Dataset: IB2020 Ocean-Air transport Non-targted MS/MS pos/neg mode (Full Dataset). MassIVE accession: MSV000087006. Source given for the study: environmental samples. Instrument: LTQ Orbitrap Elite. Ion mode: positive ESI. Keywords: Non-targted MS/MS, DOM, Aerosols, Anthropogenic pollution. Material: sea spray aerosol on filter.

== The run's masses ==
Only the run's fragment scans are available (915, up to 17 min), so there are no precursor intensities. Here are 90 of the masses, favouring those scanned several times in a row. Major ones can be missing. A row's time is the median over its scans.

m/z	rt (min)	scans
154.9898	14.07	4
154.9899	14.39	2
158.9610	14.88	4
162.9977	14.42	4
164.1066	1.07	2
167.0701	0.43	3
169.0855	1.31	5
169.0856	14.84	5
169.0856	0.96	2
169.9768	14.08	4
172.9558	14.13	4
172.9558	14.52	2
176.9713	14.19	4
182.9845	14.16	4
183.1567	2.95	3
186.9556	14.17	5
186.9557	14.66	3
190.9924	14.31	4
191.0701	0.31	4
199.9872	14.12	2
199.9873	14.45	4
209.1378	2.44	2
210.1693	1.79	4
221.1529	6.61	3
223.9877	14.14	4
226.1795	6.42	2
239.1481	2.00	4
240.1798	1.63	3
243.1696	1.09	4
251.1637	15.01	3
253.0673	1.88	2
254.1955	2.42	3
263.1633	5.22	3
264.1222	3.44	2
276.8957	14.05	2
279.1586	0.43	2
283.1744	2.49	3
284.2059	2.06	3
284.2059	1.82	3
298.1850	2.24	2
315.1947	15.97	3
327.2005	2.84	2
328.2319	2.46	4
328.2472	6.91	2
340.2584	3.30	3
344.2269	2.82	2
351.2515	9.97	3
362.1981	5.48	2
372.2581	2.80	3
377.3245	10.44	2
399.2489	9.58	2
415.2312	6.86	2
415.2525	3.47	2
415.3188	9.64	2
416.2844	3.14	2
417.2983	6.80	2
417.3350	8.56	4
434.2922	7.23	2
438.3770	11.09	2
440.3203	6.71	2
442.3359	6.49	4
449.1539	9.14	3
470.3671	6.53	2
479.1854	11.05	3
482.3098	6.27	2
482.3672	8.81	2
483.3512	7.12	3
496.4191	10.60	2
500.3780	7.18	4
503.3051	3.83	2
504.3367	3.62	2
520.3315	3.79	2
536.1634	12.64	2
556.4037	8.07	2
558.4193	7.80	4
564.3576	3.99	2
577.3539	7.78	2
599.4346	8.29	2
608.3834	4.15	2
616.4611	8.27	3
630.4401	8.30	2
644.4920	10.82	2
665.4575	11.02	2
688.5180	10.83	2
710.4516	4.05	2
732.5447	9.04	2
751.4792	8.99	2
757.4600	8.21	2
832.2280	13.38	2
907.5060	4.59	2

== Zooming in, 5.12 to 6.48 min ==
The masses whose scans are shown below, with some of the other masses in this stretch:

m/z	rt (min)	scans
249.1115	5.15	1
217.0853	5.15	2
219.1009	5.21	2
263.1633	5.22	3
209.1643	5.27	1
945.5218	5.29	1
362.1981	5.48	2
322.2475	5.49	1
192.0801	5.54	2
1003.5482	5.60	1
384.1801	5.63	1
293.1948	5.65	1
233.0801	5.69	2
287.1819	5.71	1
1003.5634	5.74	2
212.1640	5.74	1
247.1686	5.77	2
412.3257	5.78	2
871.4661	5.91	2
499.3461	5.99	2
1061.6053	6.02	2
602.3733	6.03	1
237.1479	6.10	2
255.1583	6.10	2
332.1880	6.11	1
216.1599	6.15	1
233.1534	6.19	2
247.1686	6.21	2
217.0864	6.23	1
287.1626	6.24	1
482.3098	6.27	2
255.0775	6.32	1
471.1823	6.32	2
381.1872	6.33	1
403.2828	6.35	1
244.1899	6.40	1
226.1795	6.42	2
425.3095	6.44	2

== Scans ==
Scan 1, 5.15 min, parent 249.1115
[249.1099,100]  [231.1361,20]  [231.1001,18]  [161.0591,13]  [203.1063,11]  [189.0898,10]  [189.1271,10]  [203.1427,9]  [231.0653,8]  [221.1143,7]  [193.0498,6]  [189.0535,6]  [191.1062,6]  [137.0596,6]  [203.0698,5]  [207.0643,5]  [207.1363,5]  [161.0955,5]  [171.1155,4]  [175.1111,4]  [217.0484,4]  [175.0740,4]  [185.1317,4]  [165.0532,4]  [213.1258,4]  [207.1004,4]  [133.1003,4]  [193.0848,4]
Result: The ion is C14H17O4+. (p = 0.98).
Assigned peaks:
  249.1099: C14H17O4+ precursor
  231.1001: C14H15O3+ (H2O lost)
  207.1004: C12H15O3+ (C2H2O lost)
  207.0643: C11H11O4+ (C3H6 lost)
  203.1063: C13H15O2+ (CH2O2 lost)
  203.0698: C12H11O3+ (C2H6O lost)
  193.0848: C11H13O3+ (C3H4O lost)
  191.1062: C12H15O2+ (C2H2O2 lost)
  189.0898: C12H13O2+ (C2H4O2 lost)
  189.0535: C11H9O3+ (C3H8O lost)
  175.1111: C12H15O+ (C2H2O3 lost)
  175.0740: C11H11O2+ (C3H6O2 lost)
  171.1155: C13H15+ (CH2O4 lost)
  165.0532: C9H9O3+ (C5H8O lost)
  161.0955: C11H13O+ (C3H4O3 lost)
  161.0591: C10H9O2+ (C4H8O2 lost)
  137.0596: C8H9O2+
  133.1003: C10H13+

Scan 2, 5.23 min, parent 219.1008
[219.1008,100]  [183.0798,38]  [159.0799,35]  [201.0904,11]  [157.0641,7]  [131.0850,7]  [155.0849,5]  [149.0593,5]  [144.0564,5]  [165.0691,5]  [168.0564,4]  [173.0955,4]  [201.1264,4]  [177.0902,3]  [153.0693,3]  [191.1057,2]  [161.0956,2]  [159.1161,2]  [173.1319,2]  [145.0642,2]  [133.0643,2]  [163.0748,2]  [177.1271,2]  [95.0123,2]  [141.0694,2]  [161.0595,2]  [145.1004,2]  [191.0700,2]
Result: Ion C13H15O3+, likely [M+H]+ of C13H14O3; structure open. (p = 0.86).
Assigned peaks:
  219.1008: C13H15O3+ precursor
  201.0904: C13H13O2+ (H2O lost)
  191.1057: C12H15O2+ (CO lost)
  191.0700: C11H11O3+ (C2H4 lost)
  183.0798: C13H11O+ (2 H2O lost)
  177.0902: C11H13O2+ (C2H2O lost)
  173.0955: C12H13O+ (CH2O2 lost)
  168.0564: C12H8O+•
  165.0691: C13H9+ (3 H2O lost)
  163.0748: C10H11O2+ (C3H4O lost)
  161.0956: C11H13O+ (C2H2O2 lost)
  161.0595: C10H9O2+ (C3H6O lost)
  159.0799: C11H11O+ (C2H4O2 lost)
  157.0641: C11H9O+ (C2H6O2 lost)
  155.0849: C12H11+ (CH2O2 + H2O lost)
  153.0693: C12H9+
  149.0593: C9H9O2+ (C4H6O lost)
  145.1004: C11H13+ (C2H2O3 lost)
  145.0642: C10H9O+ (C3H6O2 lost)
  144.0564: C10H8O+•
  141.0694: C11H9+ (C2H6O3 lost)
  133.0643: C9H9O+ (C4H6O2 lost)
  131.0850: C10H11+ (C3H4O3 lost)
  95.0123: C5H3O2+
Structure candidates for C13H14O3 [M+H]+, most likely first:
  Bitalin a, C=C(CO)C1Cc2cc(C(C)=O)ccc2O1, p=0.14
  other, p=0.86

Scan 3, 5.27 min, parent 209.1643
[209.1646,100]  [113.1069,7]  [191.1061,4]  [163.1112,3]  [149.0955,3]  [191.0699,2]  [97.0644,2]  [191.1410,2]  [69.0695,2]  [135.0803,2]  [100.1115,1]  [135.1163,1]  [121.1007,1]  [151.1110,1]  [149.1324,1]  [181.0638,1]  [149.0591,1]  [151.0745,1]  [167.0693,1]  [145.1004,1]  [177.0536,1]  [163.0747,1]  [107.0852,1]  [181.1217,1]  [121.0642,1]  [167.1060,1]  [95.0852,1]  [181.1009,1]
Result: Best ion formula, uncertain: C12H21N2O+. (p = 0.77).
Assigned peaks:
  209.1646: C12H21N2O+ precursor
  163.1112: C11H15O+ (CH6N2 lost)
  151.1110: C10H15O+ (C2H6N2 lost)
  149.1324: C11H17+ (CH4N2O lost)
  149.0955: C10H13O+ (C2H8N2 lost)
  145.1004: C11H13+
  135.1163: C10H15+ (C2H6N2O lost)
  135.0803: C9H11O+ (C3H10N2 lost)
  121.1007: C9H13+ (C3H8N2O lost)
  121.0642: C8H9O+ (C4H12N2 lost)
  113.1069: C6H13N2+ (C6H8O lost)
  107.0852: C8H11+
  100.1115: C6H14N+
  97.0644: C6H9O+
  95.0852: C7H11+
  69.0695: C5H9+

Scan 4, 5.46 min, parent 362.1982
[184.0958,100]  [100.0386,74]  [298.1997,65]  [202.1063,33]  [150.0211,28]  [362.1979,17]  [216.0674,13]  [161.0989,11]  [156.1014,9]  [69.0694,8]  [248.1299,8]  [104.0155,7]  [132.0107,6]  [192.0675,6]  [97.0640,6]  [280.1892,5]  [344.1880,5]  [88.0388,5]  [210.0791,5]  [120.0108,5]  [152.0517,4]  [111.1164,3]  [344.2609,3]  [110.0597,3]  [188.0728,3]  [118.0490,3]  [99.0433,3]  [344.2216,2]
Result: Best ion formula, uncertain: C17H32NO5S+. (p = 0.81).
Assigned peaks:
  362.1979: C17H32NO5S+ precursor
  344.1880: C17H30NO4S+ (H2O lost)
  298.1997: C16H28NO4+ (CH4OS lost)
  280.1892: C16H26NO3+
  248.1299: C11H22NO3S+
  216.0674: C9H14NO3S+
  210.0791: C7H16NO4S+
  202.1063: C9H16NO4+
  192.0675: C7H14NO3S+
  184.0958: C9H14NO3+
  161.0989: C8H17OS+
  156.1014: C8H14NO2+
  150.0211: C4H8NO3S+
  132.0107: C4H6NO2S+
  120.0108: C3H6NO2S+
  104.0155: C3H6NOS+
  100.0386: C4H6NO2+
  97.0640: C6H9O+
  88.0388: C3H6NO2+
  69.0694: C5H9+

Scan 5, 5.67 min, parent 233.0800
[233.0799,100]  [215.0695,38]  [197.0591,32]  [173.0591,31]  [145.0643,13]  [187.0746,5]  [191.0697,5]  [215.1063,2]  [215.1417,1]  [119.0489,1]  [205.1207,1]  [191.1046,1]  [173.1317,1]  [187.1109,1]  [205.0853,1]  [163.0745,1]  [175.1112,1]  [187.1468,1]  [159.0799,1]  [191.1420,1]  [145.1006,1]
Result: The ion is C13H13O4+. (p = 1.00).
Assigned peaks:
  233.0799: C13H13O4+ precursor
  215.0695: C13H11O3+ (H2O lost)
  197.0591: C13H9O2+ (2 H2O lost)
  191.0697: C11H11O3+ (C2H2O lost)
  187.0746: C12H11O2+ (CH2O2 lost)
  173.0591: C11H9O2+ (C2H4O2 lost)
  145.0643: C10H9O+ (C3H4O3 lost)

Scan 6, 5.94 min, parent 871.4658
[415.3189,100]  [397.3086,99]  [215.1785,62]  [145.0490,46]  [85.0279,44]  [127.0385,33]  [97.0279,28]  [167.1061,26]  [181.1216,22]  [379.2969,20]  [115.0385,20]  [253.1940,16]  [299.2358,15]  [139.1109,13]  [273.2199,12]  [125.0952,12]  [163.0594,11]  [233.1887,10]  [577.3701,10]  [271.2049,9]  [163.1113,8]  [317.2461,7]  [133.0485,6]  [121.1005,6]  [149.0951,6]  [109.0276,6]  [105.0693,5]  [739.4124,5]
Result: The ion is C44H71O17+. (p = 1.00).
Assigned peaks:
  577.3701: C33H53O8+
  415.3189: C27H43O3+
  397.3086: C27H41O2+
  379.2969: C27H39O+
  317.2461: C21H33O2+
  299.2358: C21H31O+
  273.2199: C19H29O+
  271.2049: C19H27O+
  253.1940: C19H25+
  233.1887: C16H25O+
  215.1785: C16H23+
  181.1216: C11H17O2+
  167.1061: C10H15O2+
  163.1113: C11H15O+
  163.0594: C6H11O5+
  149.0951: C10H13O+
  145.0490: C6H9O4+
  139.1109: C9H15O+
  133.0485: C5H9O4+
  127.0385: C6H7O3+
  125.0952: C8H13O+
  121.1005: C9H13+
  115.0385: C5H7O3+
  109.0276: C6H5O2+
  105.0693: C8H9+
  97.0279: C5H5O2+
  85.0279: C4H5O2+

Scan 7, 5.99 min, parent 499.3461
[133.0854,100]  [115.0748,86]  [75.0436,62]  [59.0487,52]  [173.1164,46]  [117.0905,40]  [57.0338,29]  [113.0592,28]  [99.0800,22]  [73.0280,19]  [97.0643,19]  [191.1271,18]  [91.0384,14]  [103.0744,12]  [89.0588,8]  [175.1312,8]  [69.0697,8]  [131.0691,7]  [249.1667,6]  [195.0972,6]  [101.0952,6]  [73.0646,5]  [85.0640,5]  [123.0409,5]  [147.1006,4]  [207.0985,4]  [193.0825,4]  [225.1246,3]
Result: The ion is C24H51O10+. (p = 0.97).
Assigned peaks:
  191.1271: C9H19O4+
  175.1312: C9H19O3+
  173.1164: C9H17O3+
  147.1006: C7H15O3+
  133.0854: C6H13O3+
  131.0691: C6H11O3+
  117.0905: C6H13O2+
  115.0748: C6H11O2+
  113.0592: C6H9O2+
  103.0744: C5H11O2+
  101.0952: C6H13O+
  99.0800: C6H11O+
  97.0643: C6H9O+
  91.0384: C3H7O3+
  89.0588: C4H9O2+
  85.0640: C5H9O+
  75.0436: C3H7O2+
  73.0646: C4H9O+
  73.0280: C3H5O2+
  69.0697: C5H9+
  59.0487: C3H7O+
  57.0338: C3H5O+

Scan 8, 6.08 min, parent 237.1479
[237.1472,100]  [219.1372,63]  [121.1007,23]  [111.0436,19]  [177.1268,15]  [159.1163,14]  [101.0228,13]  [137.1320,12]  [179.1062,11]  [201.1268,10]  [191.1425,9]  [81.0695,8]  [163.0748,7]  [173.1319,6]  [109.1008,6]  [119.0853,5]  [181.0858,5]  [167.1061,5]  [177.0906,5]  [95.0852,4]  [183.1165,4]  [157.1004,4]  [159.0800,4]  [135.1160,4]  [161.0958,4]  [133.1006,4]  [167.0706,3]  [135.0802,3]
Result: The ion is C14H21O3+. (p = 1.00).
Assigned peaks:
  237.1472: C14H21O3+ precursor
  219.1372: C14H19O2+ (H2O lost)
  201.1268: C14H17O+ (2 H2O lost)
  191.1425: C13H19O+ (CH2O2 lost)
  183.1165: C14H15+ (3 H2O lost)
  181.0858: C10H13O3+ (C4H8 lost)
  179.1062: C11H15O2+ (C3H6O lost)
  177.1268: C12H17O+ (C2H4O2 lost)
  177.0906: C11H13O2+ (C3H8O lost)
  173.1319: C13H17+ (CH2O2 + H2O lost)
  167.1061: C10H15O2+ (C4H6O lost)
  163.0748: C10H11O2+ (C4H10O lost)
  161.0958: C11H13O+ (C3H8O2 lost)
  159.1163: C12H15+ (C2H6O3 lost)
  159.0800: C11H11O+
  157.1004: C12H13+
  137.1320: C10H17+
  135.1160: C10H15+
  135.0802: C9H11O+
  133.1006: C10H13+
  121.1007: C9H13+
  119.0853: C9H11+
  111.0436: C6H7O2+
  109.1008: C8H13+
  101.0228: C4H5O3+
  95.0852: C7H11+
  81.0695: C6H9+

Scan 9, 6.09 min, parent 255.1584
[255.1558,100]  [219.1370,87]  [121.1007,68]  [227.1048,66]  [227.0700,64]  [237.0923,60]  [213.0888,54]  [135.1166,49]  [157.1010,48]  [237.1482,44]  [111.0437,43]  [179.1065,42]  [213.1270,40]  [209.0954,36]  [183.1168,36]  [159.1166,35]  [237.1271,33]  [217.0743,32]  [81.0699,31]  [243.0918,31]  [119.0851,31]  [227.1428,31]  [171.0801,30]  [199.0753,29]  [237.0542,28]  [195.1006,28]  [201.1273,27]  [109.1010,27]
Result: The ion is C14H23O4+. (p = 0.91).
Assigned peaks:
  255.1558: C14H23O4+ precursor
  237.1482: C14H21O3+ (H2O lost)
  219.1370: C14H19O2+ (2 H2O lost)
  201.1273: C14H17O+ (3 H2O lost)
  195.1006: C11H15O3+ (C3H8O lost)
  183.1168: C14H15+
  179.1065: C11H15O2+ (C3H8O2 lost)
  171.0801: C12H11O+
  159.1166: C12H15+
  157.1010: C12H13+
  135.1166: C10H15+
  121.1007: C9H13+
  119.0851: C9H11+
  111.0437: C6H7O2+
  109.1010: C8H13+
  81.0699: C6H9+

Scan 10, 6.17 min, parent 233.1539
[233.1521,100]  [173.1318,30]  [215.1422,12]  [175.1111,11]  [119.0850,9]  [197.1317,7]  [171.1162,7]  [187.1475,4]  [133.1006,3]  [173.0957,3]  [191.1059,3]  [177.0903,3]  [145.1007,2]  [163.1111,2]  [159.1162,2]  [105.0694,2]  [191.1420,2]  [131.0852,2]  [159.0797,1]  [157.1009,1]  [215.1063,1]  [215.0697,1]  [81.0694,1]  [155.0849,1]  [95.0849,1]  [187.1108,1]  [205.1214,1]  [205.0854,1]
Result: The ion is C15H21O2+. (p = 1.00).
Assigned peaks:
  233.1521: C15H21O2+ precursor
  215.1422: C15H19O+ (H2O lost)
  197.1317: C15H17+ (2 H2O lost)
  191.1420: C13H19O+ (C2H2O lost)
  191.1059: C12H15O2+ (C3H6 lost)
  187.1475: C14H19+ (CH2O2 lost)
  177.0903: C11H13O2+ (C4H8 lost)
  175.1111: C12H15O+ (C3H6O lost)
  173.1318: C13H17+ (C2H4O2 lost)
  173.0957: C12H13O+ (C3H8O lost)
  171.1162: C13H15+ (C2H6O2 lost)
  163.1111: C11H15O+ (C4H6O lost)
  159.1162: C12H15+ (C3H6O2 lost)
  159.0797: C11H11O+ (C4H10O lost)
  157.1009: C12H13+ (C3H8O2 lost)
  145.1007: C11H13+ (C4H8O2 lost)
  133.1006: C10H13+
  131.0852: C10H11+
  119.0850: C9H11+
  105.0694: C8H9+

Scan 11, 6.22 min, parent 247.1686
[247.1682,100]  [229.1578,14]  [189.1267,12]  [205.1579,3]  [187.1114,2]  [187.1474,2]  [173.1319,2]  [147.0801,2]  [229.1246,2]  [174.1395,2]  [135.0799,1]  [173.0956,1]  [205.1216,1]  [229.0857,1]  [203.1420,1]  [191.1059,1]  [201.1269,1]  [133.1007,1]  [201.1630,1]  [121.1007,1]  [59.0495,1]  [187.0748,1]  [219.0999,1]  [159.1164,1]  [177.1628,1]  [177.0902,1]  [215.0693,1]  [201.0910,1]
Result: The ion is C16H23O2+. (p = 1.00).
Assigned peaks:
  247.1682: C16H23O2+ precursor
  229.1578: C16H21O+ (H2O lost)
  205.1579: C14H21O+ (C2H2O lost)
  205.1216: C13H17O2+ (C3H6 lost)
  203.1420: C14H19O+ (C2H4O lost)
  201.1630: C15H21+ (CH2O2 lost)
  201.1269: C14H17O+ (C2H6O lost)
  191.1059: C12H15O2+ (C4H8 lost)
  189.1267: C13H17O+ (C3H6O lost)
  187.1474: C14H19+ (C2H4O2 lost)
  187.1114: C13H15O+ (C3H8O lost)
  177.1628: C13H21+ (C3H2O2 lost)
  177.0902: C11H13O2+ (C5H10 lost)
  174.1395: C13H18+•
  173.1319: C13H17+ (C3H6O2 lost)
  173.0956: C12H13O+ (C4H10O lost)
  159.1164: C12H15+ (C4H8O2 lost)
  147.0801: C10H11O+
  135.0799: C9H11O+
  133.1007: C10H13+
  121.1007: C9H13+
  59.0495: C3H7O+

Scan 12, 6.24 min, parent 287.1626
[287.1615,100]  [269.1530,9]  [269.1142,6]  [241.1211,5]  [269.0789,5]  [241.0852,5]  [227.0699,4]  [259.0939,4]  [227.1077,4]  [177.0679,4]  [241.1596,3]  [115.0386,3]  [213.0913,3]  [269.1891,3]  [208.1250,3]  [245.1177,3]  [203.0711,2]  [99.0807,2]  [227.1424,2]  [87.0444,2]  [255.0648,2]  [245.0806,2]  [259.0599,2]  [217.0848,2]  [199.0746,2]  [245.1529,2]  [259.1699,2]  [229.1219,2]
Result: Best ion formula, uncertain: C18H23O3+.

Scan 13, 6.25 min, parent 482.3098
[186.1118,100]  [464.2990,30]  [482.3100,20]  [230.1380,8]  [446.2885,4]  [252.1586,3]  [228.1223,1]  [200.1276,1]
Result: The ion is C26H44NO7+. (p = 0.99).
Assigned peaks:
  482.3100: C26H44NO7+ precursor
  464.2990: C26H42NO6+ (H2O lost)
  446.2885: C26H40NO5+ (2 H2O lost)
  230.1380: C11H20NO4+
  186.1118: C9H16NO3+

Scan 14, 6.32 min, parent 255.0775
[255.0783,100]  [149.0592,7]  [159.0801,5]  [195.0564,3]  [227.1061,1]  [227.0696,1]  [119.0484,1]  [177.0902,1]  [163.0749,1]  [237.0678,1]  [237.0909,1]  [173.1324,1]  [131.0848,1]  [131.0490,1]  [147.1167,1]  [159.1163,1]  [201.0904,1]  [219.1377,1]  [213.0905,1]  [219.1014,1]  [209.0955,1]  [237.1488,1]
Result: Reads as calcium adduct ion (CaC10H17NO4+). (p = 0.58)

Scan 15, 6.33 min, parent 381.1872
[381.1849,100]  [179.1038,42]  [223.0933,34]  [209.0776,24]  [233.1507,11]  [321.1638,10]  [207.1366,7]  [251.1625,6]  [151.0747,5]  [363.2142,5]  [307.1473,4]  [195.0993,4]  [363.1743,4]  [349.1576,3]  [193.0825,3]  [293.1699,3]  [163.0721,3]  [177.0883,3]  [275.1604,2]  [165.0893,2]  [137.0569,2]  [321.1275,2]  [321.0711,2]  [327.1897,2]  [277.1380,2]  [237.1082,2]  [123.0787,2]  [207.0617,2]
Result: Ion C18H30NaO7+, likely [M+Na]+ of C18H30O7; structure open. (p = 0.94).
Assigned peaks:
  381.1849: C18H30NaO7+ precursor
  293.1699: C15H26NaO4+ (C3H4O3 lost)
  275.1604: C15H24NaO3+
  251.1625: C15H23O3+
  237.1082: C11H18NaO4+
  233.1507: C13H22NaO2+
  223.0933: C10H16NaO4+
  209.0776: C9H14NaO4+
  207.1366: C13H19O2+
  207.0617: C9H12NaO4+
  195.0993: C9H16NaO3+
  193.0825: C9H14NaO3+
  179.1038: C9H16NaO2+
  177.0883: C9H14NaO2+
  165.0893: C10H13O2+
  163.0721: C8H12NaO2+
  151.0747: C9H11O2+
  137.0569: C6H10NaO2+

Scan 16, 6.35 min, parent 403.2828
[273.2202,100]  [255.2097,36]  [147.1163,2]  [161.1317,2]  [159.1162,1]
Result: The ion is C25H39O4+. (p = 0.99).
Assigned peaks:
  273.2202: C19H29O+
  255.2097: C19H27+

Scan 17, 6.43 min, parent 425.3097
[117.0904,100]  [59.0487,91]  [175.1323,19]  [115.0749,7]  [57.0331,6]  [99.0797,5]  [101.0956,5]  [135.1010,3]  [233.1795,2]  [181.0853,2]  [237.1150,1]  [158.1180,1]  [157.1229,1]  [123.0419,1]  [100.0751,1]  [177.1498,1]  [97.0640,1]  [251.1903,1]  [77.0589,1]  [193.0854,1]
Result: Putatively PPG (7) (C21H44O8, [M+H]+): CC(O)COC(C)COC(C)COC(C)COC(C)COC(C)COC(C)CO.
Assigned peaks:
  175.1323: C9H19O3+
  117.0904: C6H13O2+
  115.0749: C6H11O2+
  99.0797: C6H11O+
  59.0487: C3H7O+
  57.0331: C3H5O+

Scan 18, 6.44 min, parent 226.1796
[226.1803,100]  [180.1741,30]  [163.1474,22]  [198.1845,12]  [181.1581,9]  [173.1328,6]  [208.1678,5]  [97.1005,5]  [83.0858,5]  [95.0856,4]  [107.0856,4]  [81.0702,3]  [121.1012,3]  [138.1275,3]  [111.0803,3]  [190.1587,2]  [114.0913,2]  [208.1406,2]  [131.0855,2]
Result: The ion is C13H24NO2+. (p = 1.00).
Assigned peaks:
  226.1803: C13H24NO2+ precursor
  208.1678: C13H22NO+ (H2O lost)
  198.1845: C12H24NO+ (CO lost)
  190.1587: C13H20N+ (2 H2O lost)
  181.1581: C12H21O+ (CH3NO lost)
  180.1741: C12H22N+ (CH2O2 lost)
  163.1474: C12H19+ (CH5NO2 lost)
  138.1275: C9H16N+ (C4H8O2 lost)
  131.0855: C10H11+
  121.1012: C9H13+
  114.0913: C6H12NO+
  111.0803: C7H11O+
  107.0856: C8H11+
  97.1005: C7H13+
  95.0856: C7H11+
  83.0858: C6H11+
  81.0702: C6H9+

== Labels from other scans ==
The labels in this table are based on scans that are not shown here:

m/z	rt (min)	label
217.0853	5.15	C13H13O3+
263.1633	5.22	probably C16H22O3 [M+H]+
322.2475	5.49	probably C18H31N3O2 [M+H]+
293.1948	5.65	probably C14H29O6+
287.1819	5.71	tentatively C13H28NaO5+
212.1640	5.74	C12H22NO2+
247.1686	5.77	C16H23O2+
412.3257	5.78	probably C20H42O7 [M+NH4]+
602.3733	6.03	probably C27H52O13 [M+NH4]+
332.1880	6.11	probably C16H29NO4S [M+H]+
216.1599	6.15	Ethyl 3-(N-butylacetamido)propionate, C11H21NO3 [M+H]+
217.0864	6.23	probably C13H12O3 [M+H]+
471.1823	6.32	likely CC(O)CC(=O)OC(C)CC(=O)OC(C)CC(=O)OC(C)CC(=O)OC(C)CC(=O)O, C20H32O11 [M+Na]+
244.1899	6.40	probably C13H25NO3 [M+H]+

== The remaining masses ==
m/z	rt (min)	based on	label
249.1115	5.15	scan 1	C14H17O4+
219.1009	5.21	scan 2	probably C13H14O3 [M+H]+
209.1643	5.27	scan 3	tentatively C12H21N2O+
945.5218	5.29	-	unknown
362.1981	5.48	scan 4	tentatively C17H32NO5S+
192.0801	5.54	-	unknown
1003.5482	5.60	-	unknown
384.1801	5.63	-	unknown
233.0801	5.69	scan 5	C13H13O4+
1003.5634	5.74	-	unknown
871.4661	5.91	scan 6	C44H71O17+
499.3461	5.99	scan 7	C24H51O10+
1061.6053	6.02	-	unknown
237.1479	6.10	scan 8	C14H21O3+
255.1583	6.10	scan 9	C14H23O4+
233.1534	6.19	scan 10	C15H21O2+
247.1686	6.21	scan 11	C16H23O2+
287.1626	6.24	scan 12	tentatively C18H23O3+
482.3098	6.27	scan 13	C26H44NO7+
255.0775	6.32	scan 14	probably a calcium adduct ion
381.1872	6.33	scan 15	probably C18H30O7 [M+Na]+
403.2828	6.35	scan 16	C25H39O4+
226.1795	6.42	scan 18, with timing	probably [M+H-H2O]+ of the molecule that gives 244.1899 (C13H25NO3)
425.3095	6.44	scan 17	putatively PPG (7), C21H44O8 [M+H]+, usually a lab contaminant

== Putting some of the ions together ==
- At 6.40 min, 2 masses probably come from one molecule, C13H25NO3: 244.1899 [M+H]+ and 226.1795 [M+H-H2O]+.